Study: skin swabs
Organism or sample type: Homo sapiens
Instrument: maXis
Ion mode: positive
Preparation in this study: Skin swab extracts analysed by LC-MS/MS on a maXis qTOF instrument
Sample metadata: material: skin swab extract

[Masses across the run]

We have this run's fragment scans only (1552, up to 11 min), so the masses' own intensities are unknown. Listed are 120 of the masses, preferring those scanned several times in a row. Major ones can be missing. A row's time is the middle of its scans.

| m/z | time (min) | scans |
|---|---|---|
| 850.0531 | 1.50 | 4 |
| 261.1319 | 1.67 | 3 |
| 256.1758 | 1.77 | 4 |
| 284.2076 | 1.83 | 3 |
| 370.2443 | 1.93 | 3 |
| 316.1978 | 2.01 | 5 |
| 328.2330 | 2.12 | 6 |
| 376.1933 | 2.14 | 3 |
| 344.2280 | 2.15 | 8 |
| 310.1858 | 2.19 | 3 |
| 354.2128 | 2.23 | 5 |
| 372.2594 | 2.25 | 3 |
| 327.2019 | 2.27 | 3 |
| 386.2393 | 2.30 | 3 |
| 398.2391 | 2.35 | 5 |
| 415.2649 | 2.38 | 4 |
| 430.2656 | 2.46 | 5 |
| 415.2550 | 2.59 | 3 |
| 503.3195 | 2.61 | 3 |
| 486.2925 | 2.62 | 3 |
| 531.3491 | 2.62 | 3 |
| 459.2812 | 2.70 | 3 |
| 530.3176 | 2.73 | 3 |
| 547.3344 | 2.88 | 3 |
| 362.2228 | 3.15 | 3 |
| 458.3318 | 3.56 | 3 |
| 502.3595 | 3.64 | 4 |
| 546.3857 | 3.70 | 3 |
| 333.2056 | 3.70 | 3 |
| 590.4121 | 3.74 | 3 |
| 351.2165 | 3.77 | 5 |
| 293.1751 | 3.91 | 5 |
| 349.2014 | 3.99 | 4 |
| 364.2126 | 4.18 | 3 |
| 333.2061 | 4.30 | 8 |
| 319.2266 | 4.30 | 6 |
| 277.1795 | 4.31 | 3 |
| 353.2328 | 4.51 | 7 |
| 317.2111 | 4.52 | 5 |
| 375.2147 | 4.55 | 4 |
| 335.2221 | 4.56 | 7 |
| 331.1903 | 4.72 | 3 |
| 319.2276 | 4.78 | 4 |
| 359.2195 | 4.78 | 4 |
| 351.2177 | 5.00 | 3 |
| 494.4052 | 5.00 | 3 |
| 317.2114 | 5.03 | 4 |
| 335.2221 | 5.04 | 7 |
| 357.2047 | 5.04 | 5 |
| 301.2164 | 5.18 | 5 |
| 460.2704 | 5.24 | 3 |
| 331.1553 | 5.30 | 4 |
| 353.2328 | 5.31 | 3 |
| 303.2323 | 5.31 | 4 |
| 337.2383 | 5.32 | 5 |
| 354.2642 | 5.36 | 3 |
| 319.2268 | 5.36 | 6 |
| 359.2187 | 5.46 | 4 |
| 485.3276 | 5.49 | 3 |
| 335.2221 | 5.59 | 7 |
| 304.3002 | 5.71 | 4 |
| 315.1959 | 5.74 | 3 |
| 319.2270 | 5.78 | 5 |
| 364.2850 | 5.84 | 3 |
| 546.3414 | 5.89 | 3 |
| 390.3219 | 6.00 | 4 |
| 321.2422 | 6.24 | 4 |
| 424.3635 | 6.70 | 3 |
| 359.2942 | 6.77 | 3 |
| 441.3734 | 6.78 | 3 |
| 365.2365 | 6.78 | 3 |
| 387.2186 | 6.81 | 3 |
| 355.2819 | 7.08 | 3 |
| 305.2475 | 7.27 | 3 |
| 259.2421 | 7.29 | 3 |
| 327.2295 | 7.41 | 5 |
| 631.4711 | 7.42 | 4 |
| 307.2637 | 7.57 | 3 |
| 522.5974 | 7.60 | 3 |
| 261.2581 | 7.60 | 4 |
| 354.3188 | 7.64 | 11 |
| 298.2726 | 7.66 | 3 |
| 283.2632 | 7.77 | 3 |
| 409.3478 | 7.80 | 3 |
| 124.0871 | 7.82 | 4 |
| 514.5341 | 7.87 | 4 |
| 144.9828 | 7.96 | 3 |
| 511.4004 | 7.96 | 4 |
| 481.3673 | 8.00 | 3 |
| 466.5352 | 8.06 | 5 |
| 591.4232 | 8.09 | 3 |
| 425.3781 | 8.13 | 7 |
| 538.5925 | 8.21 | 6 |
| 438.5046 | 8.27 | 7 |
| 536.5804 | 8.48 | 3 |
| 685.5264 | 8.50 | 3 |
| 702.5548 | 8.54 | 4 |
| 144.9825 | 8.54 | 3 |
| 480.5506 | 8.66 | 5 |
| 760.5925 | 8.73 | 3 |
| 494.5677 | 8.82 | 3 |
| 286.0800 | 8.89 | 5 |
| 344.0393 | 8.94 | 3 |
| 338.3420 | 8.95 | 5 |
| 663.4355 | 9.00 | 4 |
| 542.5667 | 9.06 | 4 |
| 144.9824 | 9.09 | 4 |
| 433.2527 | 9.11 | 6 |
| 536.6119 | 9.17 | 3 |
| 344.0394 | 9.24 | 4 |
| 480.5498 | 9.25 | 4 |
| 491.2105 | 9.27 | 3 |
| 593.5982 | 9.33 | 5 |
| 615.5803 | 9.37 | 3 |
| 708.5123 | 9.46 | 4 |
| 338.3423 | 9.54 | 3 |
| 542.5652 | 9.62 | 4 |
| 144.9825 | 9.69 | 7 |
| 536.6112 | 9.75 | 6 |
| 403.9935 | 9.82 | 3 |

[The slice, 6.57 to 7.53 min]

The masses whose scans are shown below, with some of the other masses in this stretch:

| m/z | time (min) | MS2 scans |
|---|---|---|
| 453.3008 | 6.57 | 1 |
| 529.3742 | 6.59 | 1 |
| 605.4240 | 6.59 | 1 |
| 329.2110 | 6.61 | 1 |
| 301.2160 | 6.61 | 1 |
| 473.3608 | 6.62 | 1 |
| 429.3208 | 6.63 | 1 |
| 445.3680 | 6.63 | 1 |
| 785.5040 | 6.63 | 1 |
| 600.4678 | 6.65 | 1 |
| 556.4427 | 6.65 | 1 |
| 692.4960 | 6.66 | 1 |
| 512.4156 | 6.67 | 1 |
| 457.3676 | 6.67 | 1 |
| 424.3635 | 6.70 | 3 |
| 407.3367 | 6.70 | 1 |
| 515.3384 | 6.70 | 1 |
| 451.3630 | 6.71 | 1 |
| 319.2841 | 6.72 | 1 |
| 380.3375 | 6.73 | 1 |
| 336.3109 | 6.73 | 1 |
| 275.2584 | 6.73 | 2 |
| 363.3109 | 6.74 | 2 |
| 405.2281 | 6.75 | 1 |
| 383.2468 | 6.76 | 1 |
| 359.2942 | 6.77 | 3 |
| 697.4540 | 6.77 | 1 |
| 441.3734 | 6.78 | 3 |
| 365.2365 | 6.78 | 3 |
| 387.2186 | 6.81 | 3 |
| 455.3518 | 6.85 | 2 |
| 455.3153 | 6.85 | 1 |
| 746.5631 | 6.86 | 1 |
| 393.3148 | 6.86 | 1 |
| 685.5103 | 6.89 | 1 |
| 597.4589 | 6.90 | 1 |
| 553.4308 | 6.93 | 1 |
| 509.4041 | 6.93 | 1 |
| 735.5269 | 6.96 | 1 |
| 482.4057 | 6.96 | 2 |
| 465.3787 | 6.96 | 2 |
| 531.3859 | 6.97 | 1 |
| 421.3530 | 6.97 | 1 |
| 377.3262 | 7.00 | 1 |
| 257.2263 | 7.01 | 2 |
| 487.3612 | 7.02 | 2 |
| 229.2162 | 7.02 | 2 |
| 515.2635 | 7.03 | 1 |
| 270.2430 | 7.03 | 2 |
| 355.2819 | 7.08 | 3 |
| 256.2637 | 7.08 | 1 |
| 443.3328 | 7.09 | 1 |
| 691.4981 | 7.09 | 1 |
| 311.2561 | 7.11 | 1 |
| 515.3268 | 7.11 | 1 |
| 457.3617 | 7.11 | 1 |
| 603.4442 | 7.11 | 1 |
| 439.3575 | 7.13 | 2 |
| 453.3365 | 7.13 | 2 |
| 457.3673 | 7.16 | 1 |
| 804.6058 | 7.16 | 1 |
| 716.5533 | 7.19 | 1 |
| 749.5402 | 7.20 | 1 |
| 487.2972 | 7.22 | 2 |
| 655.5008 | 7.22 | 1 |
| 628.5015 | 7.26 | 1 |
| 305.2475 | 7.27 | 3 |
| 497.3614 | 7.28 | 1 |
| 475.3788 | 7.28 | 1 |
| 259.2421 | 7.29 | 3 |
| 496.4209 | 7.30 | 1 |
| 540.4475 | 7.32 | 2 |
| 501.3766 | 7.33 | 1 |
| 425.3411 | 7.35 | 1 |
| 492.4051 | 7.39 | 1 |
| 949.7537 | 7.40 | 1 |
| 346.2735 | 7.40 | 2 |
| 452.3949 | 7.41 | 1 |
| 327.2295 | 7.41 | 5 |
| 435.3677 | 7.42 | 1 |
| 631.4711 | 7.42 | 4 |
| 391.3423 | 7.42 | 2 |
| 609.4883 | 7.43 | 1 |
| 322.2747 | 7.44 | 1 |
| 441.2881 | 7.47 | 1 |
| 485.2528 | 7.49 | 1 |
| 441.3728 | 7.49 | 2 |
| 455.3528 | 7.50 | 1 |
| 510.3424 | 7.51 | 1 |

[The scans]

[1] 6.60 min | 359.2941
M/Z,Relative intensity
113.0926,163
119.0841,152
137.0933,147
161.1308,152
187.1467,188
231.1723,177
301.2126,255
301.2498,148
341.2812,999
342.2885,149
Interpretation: Best ion formula, uncertain: C24H39O2+.
Chance of each structure for C24H38O2 [M+H]+: Bufanolide, CC12CCCCC1CCC1C2CCC2(C)C(C3CCC(=O)OC3)CCC12, p=0.06; CC(=O)C1CCCC23CCC4C(CCC5CC(O)CCC54C)C2CCC13, p=0.04; not listed, p=0.90
Assigned peaks: 119.0841 C9H11+; 161.1308 C12H17+; 187.1467 C14H19+; 231.1723 C16H23O+; 301.2126 C20H29O2+ loss of C4H10; 301.2498 C21H33O+ loss of C3H6O; 341.2812 C24H37O+ loss of H2O

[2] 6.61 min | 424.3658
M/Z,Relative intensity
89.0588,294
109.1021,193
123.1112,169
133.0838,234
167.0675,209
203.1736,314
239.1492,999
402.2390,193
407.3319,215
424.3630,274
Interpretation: Best ion formula, uncertain: C22H50NO6+. This scan alone may not settle the call.

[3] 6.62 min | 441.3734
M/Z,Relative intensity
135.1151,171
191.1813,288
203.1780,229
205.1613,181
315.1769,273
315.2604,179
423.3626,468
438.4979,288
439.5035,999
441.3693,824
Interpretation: Best ion formula, uncertain: C30H49O2+. Much of the strong signal is not assigned to this ion.

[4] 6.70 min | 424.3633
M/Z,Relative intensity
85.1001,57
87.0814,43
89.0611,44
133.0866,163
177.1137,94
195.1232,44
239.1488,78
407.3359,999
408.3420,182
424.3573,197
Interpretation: [M+NH4]+ of C22H46O6; probably Laureth-5, CCCCCCCCCCCCOCCOCCOCCOCCOCCO or a near isomer.
Assigned peaks: 85.1001 C6H13+; 87.0814 C5H11O+; 195.1232 C8H19O5+; 239.1488 C10H23O6+; 407.3359 C22H47O6+ loss of NH3

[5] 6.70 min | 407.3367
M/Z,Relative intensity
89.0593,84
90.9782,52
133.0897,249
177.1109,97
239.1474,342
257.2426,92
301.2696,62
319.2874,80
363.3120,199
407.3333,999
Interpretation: Comes out with scan 4, and the two masses fit one molecule, C22H46O6, as [M+NH4]+ there and [M+H]+ here. [M+H]+ of C22H46O6; probably Laureth-5, CCCCCCCCCCCCOCCOCCOCCOCCOCCO or a near isomer. Class: Organooxygen compounds.
Chance of each structure for C22H46O6 [M+H]+: Laureth-5, CCCCCCCCCCCCOCCOCCOCCOCCOCCO, p=0.43; not listed, p=0.57
Assigned peaks: 239.1474 C10H23O6+; 319.2874 C18H39O4+ loss of C4H8O2; 363.3120 C20H43O5+ loss of C2H4O; 407.3333 precursor

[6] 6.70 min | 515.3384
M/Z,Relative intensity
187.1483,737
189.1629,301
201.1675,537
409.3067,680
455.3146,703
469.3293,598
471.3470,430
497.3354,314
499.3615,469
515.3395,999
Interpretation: Best ion formula, uncertain: C31H47O6+.
Assigned peaks: 187.1483 C14H19+; 189.1629 C14H21+; 409.3067 C28H41O2+; 455.3146 C29H43O4+ loss of C2H4O2; 469.3293 C30H45O4+ loss of CH2O2; 471.3470 C30H47O4+ loss of CO2; 515.3395 precursor

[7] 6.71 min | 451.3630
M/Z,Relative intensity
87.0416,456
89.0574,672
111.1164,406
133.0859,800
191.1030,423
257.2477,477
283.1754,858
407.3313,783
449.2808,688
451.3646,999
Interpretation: Best ion formula, uncertain: C24H51O7+.

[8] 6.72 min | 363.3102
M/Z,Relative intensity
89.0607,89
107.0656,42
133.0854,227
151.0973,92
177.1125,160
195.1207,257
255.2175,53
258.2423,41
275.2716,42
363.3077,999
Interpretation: Composition C20H43O5+; not identified further. May be an in-source fragment.
Assigned peaks: 151.0973 C6H15O4+; 195.1207 C8H19O5+; 363.3077 precursor

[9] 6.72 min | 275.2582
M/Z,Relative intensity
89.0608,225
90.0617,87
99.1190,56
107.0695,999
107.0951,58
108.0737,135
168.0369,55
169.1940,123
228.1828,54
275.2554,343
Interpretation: Best ion formula, uncertain: C16H35O3+. This scan alone may not settle the call.
Chance of each structure for C16H34O3 [M+H]+: 2-(2-dodecoxyethoxy)ethanol, CCCCCCCCCCCCOCCOCCO, p=0.24; not listed, p=0.76
Assigned peaks: 107.0695 C4H11O3+; 169.1940 C12H25+; 275.2554 precursor

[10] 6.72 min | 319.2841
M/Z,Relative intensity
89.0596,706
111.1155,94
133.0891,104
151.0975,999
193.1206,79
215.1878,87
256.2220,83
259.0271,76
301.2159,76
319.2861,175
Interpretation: Ion C18H39O4+, likely [M+H]+ of C18H38O4; structure open.
Chance of each structure for C18H38O4 [M+H]+: Triethylene Glycol Monododecyl Ether, CCCCCCCCCCCCOCCOCCOCCO, p=0.21; not listed, p=0.79
Assigned peaks: 111.1155 C8H15+; 151.0975 C6H15O4+; 319.2861 precursor

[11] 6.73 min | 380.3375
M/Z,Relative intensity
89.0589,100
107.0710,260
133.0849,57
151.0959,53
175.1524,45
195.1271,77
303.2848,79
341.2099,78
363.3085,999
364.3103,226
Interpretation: [M+NH4]+ of C20H42O5; probably 3,6,9,12-Tetraoxatetracosan-1-ol, CCCCCCCCCCCCOCCOCCOCCOCCO or a near isomer. Class: Organooxygen compounds.
Assigned peaks: 107.0710 C4H11O3+; 151.0959 C6H15O4+; 363.3085 C20H43O5+ loss of NH3

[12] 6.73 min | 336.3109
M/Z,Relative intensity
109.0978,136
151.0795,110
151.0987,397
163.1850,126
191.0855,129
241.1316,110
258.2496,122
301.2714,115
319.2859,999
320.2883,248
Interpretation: Elutes with scan 10, and together they fit one molecule, C18H38O4, as [M+H]+ there and [M+NH4]+ here. The ion is then C18H42NO4+.

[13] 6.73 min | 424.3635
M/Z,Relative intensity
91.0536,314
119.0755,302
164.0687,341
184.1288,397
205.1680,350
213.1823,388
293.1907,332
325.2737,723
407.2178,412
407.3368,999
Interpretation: Composition C22H50NO6+; not identified further. This scan alone may not settle the call.

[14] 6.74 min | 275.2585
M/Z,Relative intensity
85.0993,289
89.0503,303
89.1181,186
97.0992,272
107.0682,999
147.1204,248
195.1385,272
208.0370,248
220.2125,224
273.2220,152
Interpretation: Best ion formula, uncertain: C16H35O3+. This scan alone may not settle the call.

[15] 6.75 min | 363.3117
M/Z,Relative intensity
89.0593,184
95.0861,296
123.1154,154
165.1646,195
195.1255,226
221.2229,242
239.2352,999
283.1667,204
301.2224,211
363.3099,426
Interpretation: Elutes with scan 11, and the two masses fit one molecule, C20H42O5, as [M+NH4]+ there and [M+H]+ here. The ion is then C20H43O5+.

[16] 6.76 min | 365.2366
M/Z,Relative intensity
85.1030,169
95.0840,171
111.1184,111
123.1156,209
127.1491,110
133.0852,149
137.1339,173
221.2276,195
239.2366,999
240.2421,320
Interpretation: Formula candidates: C18H37O5S+, score 0.14. By mass alone: 137.1339 C10H17+, 127.1491 C9H19+, 111.1184 C8H15+.

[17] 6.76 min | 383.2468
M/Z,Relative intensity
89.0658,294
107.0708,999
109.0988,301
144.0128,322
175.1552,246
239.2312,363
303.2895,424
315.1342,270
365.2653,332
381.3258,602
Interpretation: Best ion formula, uncertain: C18H39O6S+. This scan alone may not settle the call.

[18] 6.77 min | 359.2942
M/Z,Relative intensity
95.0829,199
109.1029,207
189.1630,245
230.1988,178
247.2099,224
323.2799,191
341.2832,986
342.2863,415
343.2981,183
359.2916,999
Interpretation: Composition C24H39O2+; not identified further.

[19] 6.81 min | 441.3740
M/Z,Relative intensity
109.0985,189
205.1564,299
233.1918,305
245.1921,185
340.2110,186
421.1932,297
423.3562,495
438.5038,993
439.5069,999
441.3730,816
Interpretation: Best ion formula, uncertain: C30H49O2+. This scan alone may not settle the call. Much of the strong signal is not assigned to this ion.

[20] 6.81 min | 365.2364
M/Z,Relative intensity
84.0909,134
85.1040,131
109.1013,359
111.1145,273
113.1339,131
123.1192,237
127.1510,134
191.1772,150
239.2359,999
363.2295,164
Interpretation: Best ion formula, uncertain: C18H37O5S+. This ion alone may not settle the call.
Assigned peaks: 109.1013 C8H13+; 113.1339 C8H17+; 191.1772 C14H23+; 239.2359 C16H31O+

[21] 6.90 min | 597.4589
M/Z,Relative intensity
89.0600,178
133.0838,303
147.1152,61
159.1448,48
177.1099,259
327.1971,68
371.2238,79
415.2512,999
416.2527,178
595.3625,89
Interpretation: Ion C31H65O10+, likely [M+H]+ of C31H64O10; structure open.
Chance of each structure for C31H64O10 [M+H]+: CCCCCCCCCCCC(C)OCCOCCOCCOCCOCCOCCOCCOCCOCCO (in silico), p=0.07; CCCCCCCCCCCCCOCCOCCOCCOCCOCCOCCOCCOCCOCCO, p=0.06; CCCCCCCC(CCCCC)OCCOCCOCCOCCOCCOCCOCCOCCOCCO, p=0.04; not listed, p=0.83
Assigned peaks: 89.0600 C4H9O2+; 147.1152 C11H15+; 177.1099 C8H17O4+; 371.2238 C16H35O9+; 415.2512 C18H39O10+

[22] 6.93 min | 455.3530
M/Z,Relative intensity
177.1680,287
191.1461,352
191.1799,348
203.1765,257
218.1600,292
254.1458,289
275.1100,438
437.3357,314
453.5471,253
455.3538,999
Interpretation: Best ion formula, uncertain: C30H47O3+. Much of the strong signal is not assigned to this ion.

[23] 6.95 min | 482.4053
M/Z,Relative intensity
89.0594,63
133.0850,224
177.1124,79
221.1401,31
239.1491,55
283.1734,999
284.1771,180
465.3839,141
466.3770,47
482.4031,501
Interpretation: Ion C25H56NO7+, likely [M+NH4]+ of C25H52O7; structure open.
Assigned peaks: 239.1491 C10H23O6+; 283.1734 C12H27O7+; 466.3770 C24H52NO7+ loss of CH4; 482.4031 precursor

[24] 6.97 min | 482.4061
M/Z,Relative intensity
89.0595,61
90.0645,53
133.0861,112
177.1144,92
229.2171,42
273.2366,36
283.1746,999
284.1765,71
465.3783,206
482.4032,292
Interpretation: Ion C25H56NO7+, likely [M+NH4]+ of C25H52O7; structure open. Class: Organooxygen compounds.
Chance of each structure for C25H52O7 [M+NH4]+: CCCCCCCCCCCCCOCCOCCOCCOCCOCCOCCO, p=0.22; CCCCCCCCCCCC(C)OCCOCCOCCOCCOCCOCCO (in silico), p=0.10; not listed, p=0.68
Assigned peaks: 229.2171 C14H29O2+; 283.1746 C12H27O7+; 465.3783 C25H53O7+ loss of NH3; 482.4032 precursor

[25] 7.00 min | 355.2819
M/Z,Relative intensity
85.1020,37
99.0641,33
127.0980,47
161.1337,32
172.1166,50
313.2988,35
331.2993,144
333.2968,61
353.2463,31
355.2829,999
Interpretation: Best ion formula, uncertain: C21H39O4+. This scan alone may not settle the call.

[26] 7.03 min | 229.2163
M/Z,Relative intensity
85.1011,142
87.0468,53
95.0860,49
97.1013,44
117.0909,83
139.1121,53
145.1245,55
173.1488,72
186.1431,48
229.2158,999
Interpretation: Best ion formula, uncertain: C14H29O2+.

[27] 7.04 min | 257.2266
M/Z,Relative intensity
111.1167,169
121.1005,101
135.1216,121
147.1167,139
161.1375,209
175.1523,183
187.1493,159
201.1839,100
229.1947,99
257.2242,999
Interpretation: Best ion formula, uncertain: C19H29+. This scan alone may not settle the call.

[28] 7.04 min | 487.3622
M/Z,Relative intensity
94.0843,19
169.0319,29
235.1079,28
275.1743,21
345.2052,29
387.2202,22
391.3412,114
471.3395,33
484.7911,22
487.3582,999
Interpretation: Appears at about the same time as scan 23, and together they fit one molecule, C25H52O7, as [M+NH4]+ there and [M+Na]+ here. That would make the ion C25H52NaO7+.

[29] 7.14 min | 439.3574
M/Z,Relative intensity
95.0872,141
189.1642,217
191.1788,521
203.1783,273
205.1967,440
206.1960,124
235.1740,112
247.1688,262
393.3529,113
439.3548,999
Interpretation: Composition C30H47O2+; not identified further.
Assigned peaks: 95.0872 C7H11+; 189.1642 C14H21+; 191.1788 C14H23+; 203.1783 C15H23+; 205.1967 C15H25+; 247.1688 C16H23O2+; 393.3529 C29H45+ loss of CH2O2; 439.3548 precursor

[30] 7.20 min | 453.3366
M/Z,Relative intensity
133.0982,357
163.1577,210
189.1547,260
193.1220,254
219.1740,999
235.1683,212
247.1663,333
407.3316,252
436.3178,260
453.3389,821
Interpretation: Best ion formula, uncertain: C30H45O3+.

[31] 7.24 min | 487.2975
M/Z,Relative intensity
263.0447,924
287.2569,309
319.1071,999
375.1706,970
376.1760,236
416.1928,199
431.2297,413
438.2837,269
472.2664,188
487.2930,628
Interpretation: Best ion formula, uncertain: C29H44O4P+.

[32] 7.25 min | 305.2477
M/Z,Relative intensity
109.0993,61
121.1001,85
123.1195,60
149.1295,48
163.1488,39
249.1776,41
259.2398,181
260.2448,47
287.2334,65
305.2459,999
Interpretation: Composition C20H33O2+; not identified further.

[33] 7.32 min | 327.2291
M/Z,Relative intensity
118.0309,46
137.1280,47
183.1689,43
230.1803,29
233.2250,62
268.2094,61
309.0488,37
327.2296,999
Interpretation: Composition C20H32NaO2+; not identified further. This ion alone may not settle the call.

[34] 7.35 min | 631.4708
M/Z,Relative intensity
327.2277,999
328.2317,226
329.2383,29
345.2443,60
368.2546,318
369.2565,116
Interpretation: Best ion formula, uncertain: C40H64NaO4+.
Assigned peaks: 345.2443 C22H33O3+

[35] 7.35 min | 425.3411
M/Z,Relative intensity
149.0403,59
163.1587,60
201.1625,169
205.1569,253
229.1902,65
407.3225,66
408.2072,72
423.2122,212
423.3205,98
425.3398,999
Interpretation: Best ion formula, uncertain: C29H45O2+.

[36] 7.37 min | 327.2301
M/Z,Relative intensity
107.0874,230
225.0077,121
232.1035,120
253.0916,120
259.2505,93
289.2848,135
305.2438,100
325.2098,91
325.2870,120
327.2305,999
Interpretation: Composition C20H32NaO2+; not identified further. This ion alone may not settle the call.

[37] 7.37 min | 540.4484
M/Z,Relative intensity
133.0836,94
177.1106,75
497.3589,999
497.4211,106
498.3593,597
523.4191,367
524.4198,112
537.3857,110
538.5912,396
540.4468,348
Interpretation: Best ion formula, uncertain: C28H62NO8+. This scan alone may not settle the call. Much of the strong signal is not assigned to this ion.

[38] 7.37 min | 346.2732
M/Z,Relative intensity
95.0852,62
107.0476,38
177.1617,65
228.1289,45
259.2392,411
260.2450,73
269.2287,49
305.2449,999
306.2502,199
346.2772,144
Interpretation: Best ion formula, uncertain: C22H36NO2+.
Assigned peaks: 95.0852 C7H11+; 177.1617 C13H21+; 259.2392 C19H31+ loss of C3H5NO2; 269.2287 C20H29+ loss of C2H7NO2; 305.2449 C20H33O2+ loss of C2H3N; 346.2772 precursor

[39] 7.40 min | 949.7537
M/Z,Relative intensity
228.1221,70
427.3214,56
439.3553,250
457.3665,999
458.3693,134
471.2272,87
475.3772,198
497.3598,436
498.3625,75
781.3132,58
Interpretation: Best ion formula, uncertain: C60H101O8+. This ion alone may not settle the call.
Assigned peaks: 427.3214 C28H43O3+; 439.3553 C30H47O2+; 457.3665 C30H49O3+; 475.3772 C30H51O4+; 497.3598 C32H49O4+

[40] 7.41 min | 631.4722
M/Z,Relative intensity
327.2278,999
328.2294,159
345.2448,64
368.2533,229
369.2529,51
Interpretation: Best ion formula, uncertain: C40H64NaO4+.
Assigned peaks: 345.2448 C22H33O3+

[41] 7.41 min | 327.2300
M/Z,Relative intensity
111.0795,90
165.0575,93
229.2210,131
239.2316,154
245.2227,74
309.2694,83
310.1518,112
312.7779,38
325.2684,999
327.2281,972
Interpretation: Best ion formula, uncertain: C20H32NaO2+. This ion alone may not settle the call.

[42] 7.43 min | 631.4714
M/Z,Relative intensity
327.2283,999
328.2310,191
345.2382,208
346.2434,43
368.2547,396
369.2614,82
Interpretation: Best ion formula, uncertain: C40H64NaO4+.

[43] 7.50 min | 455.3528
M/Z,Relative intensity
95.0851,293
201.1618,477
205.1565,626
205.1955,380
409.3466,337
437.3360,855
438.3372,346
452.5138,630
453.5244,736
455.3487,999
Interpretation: Best ion formula, uncertain: C30H47O3+.

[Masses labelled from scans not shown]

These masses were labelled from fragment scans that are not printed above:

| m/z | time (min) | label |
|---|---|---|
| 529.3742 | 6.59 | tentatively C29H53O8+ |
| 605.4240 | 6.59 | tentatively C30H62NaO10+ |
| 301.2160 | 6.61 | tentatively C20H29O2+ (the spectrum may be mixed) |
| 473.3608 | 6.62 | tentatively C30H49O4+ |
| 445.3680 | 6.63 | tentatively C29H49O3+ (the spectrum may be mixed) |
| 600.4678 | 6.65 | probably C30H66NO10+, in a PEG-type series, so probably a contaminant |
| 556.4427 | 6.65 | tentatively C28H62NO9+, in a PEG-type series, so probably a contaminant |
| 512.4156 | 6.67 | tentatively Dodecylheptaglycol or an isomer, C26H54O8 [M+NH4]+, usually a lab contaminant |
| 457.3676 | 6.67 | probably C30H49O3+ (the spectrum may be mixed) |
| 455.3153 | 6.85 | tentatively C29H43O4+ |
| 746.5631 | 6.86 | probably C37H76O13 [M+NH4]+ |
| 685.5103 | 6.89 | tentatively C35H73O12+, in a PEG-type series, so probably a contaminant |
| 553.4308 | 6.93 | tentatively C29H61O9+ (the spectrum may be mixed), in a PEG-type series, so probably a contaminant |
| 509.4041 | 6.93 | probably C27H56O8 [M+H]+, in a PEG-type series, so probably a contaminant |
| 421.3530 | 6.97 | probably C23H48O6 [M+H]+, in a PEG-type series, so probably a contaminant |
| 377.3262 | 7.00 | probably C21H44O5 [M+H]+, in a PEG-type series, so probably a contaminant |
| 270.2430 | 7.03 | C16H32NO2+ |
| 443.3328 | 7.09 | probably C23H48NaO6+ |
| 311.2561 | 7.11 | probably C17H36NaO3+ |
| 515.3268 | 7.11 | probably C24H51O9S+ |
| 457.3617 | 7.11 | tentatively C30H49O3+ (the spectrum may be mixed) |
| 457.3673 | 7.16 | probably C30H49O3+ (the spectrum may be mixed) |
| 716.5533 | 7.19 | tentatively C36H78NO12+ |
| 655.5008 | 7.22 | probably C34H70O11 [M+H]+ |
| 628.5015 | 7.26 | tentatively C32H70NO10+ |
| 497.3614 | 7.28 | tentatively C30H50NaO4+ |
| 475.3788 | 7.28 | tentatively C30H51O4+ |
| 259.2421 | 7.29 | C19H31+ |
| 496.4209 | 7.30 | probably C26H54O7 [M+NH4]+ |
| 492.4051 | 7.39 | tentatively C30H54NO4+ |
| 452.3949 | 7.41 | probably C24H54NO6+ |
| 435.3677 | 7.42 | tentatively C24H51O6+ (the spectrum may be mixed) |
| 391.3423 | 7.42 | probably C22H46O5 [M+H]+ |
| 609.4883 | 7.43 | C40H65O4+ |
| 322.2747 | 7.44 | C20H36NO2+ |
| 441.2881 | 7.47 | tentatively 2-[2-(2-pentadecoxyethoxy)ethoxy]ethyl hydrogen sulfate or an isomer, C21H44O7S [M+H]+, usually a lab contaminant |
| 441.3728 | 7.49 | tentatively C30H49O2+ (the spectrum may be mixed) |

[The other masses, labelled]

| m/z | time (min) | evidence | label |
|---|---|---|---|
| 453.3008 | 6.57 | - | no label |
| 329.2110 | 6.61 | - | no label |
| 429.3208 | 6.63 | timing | probably [M+Na]+ of the molecule that gives 407.3367 (likely Laureth-5 or an isomer), usually a lab contaminant |
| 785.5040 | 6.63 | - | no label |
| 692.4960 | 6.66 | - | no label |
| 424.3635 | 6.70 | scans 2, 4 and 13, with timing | probably [M+NH4]+ of the molecule that gives 407.3367 (likely Laureth-5 or an isomer), usually a lab contaminant |
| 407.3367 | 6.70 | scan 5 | likely Laureth-5 or an isomer, C22H46O6 [M+H]+, usually a lab contaminant |
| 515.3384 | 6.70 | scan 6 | tentatively C31H47O6+ |
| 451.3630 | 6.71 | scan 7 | tentatively C24H51O7+, in a PEG-type series, so probably a contaminant |
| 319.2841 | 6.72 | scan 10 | probably C18H38O4 [M+H]+, in a PEG-type series, so probably a contaminant |
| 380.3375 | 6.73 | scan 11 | likely 3,6,9,12-Tetraoxatetracosan-1-ol or an isomer, C20H42O5 [M+NH4]+, usually a lab contaminant |
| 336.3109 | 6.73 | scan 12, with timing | probably [M+NH4]+ of the molecule that gives 319.2841 (C18H38O4), in a PEG-type series, so probably a contaminant |
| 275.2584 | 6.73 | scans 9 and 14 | tentatively C16H35O3+, in a PEG-type series, so probably a contaminant |
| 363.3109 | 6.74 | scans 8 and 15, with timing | probably [M+H]+ of the molecule that gives 380.3375 (likely 3,6,9,12-Tetraoxatetracosan-1-ol or an isomer), usually a lab contaminant |
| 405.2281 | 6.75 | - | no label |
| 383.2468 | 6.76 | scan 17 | tentatively C18H39O6S+ |
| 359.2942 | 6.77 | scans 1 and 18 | tentatively C24H39O2+ |
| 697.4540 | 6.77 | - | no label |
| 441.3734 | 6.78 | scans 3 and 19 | tentatively C30H49O2+ (the spectrum may be mixed) |
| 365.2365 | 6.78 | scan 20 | tentatively C18H37O5S+ |
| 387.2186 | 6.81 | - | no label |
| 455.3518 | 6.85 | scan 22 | tentatively C30H47O3+ (the spectrum may be mixed) |
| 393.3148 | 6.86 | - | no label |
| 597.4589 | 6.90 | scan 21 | probably C31H64O10 [M+H]+, in a PEG-type series, so probably a contaminant |
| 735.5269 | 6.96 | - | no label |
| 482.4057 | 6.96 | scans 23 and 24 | probably C25H52O7 [M+NH4]+ |
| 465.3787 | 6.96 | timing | probably [M+H]+ of the molecule that gives 482.4057 (C25H52O7) |
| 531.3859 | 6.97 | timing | probably [M+Na]+ of the molecule that gives 509.4041 (C27H56O8), in a PEG-type series, so probably a contaminant |
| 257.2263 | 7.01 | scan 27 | tentatively C19H29+ |
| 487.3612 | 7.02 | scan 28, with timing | probably [M+Na]+ of the molecule that gives 482.4057 (C25H52O7) |
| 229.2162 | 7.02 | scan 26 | tentatively C14H29O2+ |
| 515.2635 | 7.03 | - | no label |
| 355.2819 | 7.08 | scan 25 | tentatively C21H39O4+ |
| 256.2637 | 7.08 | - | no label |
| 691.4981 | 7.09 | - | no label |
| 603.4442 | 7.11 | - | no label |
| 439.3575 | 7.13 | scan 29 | C30H47O2+ |
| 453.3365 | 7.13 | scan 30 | tentatively C30H45O3+ |
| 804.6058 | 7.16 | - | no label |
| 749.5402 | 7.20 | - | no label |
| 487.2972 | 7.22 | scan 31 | tentatively C29H44O4P+ |
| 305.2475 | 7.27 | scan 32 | probably C20H33O2+ |
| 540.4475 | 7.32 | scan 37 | tentatively C28H62NO8+ (the spectrum may be mixed) |
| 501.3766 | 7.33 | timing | probably [M+Na]+ of the molecule that gives 496.4209 (C26H54O7) |
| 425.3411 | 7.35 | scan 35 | tentatively C29H45O2+ |
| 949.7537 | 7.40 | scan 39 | tentatively C60H101O8+ |
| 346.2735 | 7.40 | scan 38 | tentatively C22H36NO2+ |
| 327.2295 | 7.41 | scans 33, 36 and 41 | probably C20H32NaO2+ |
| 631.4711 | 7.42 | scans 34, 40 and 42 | tentatively C40H64NaO4+ |
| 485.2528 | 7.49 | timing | probably [M+2Na-H]+ of the molecule that gives 441.2881 (C21H44O7S), usually a lab contaminant |
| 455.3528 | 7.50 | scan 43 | tentatively C30H47O3+ |
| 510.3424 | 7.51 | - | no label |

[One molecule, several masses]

- At 6.70 min, 3 masses probably come from one molecule, likely Laureth-5 or an isomer (C22H46O6), usually a lab contaminant: 407.3367 [M+H]+, 429.3208 [M+Na]+ and 424.3635 [M+NH4]+.
- At 6.72 min, 2 masses probably come from one molecule, C18H38O4, in a PEG-type series, so probably a contaminant: 319.2841 [M+H]+ and 336.3109 [M+NH4]+.
- At 6.73 min, 2 masses probably come from one molecule, likely 3,6,9,12-Tetraoxatetracosan-1-ol or an isomer (C20H42O5), usually a lab contaminant: 380.3375 [M+NH4]+ and 363.3109 [M+H]+.
- At 6.93 min, 2 masses probably come from one molecule, C27H56O8, in a PEG-type series, so probably a contaminant: 509.4041 [M+H]+ and 531.3859 [M+Na]+.
- At 6.96 min, 3 masses probably come from one molecule, C25H52O7: 482.4057 [M+NH4]+, 465.3787 [M+H]+ and 487.3612 [M+Na]+.
- At 7.30 min, 2 masses probably come from one molecule, C26H54O7: 496.4209 [M+NH4]+ and 501.3766 [M+Na]+.
- At 7.47 min, 2 masses probably come from one molecule, tentatively 2-[2-(2-pentadecoxyethoxy)ethoxy]ethyl hydrogen sulfate or an isomer (C21H44O7S), usually a lab contaminant: 441.2881 [M+H]+ and 485.2528 [M+2Na-H]+.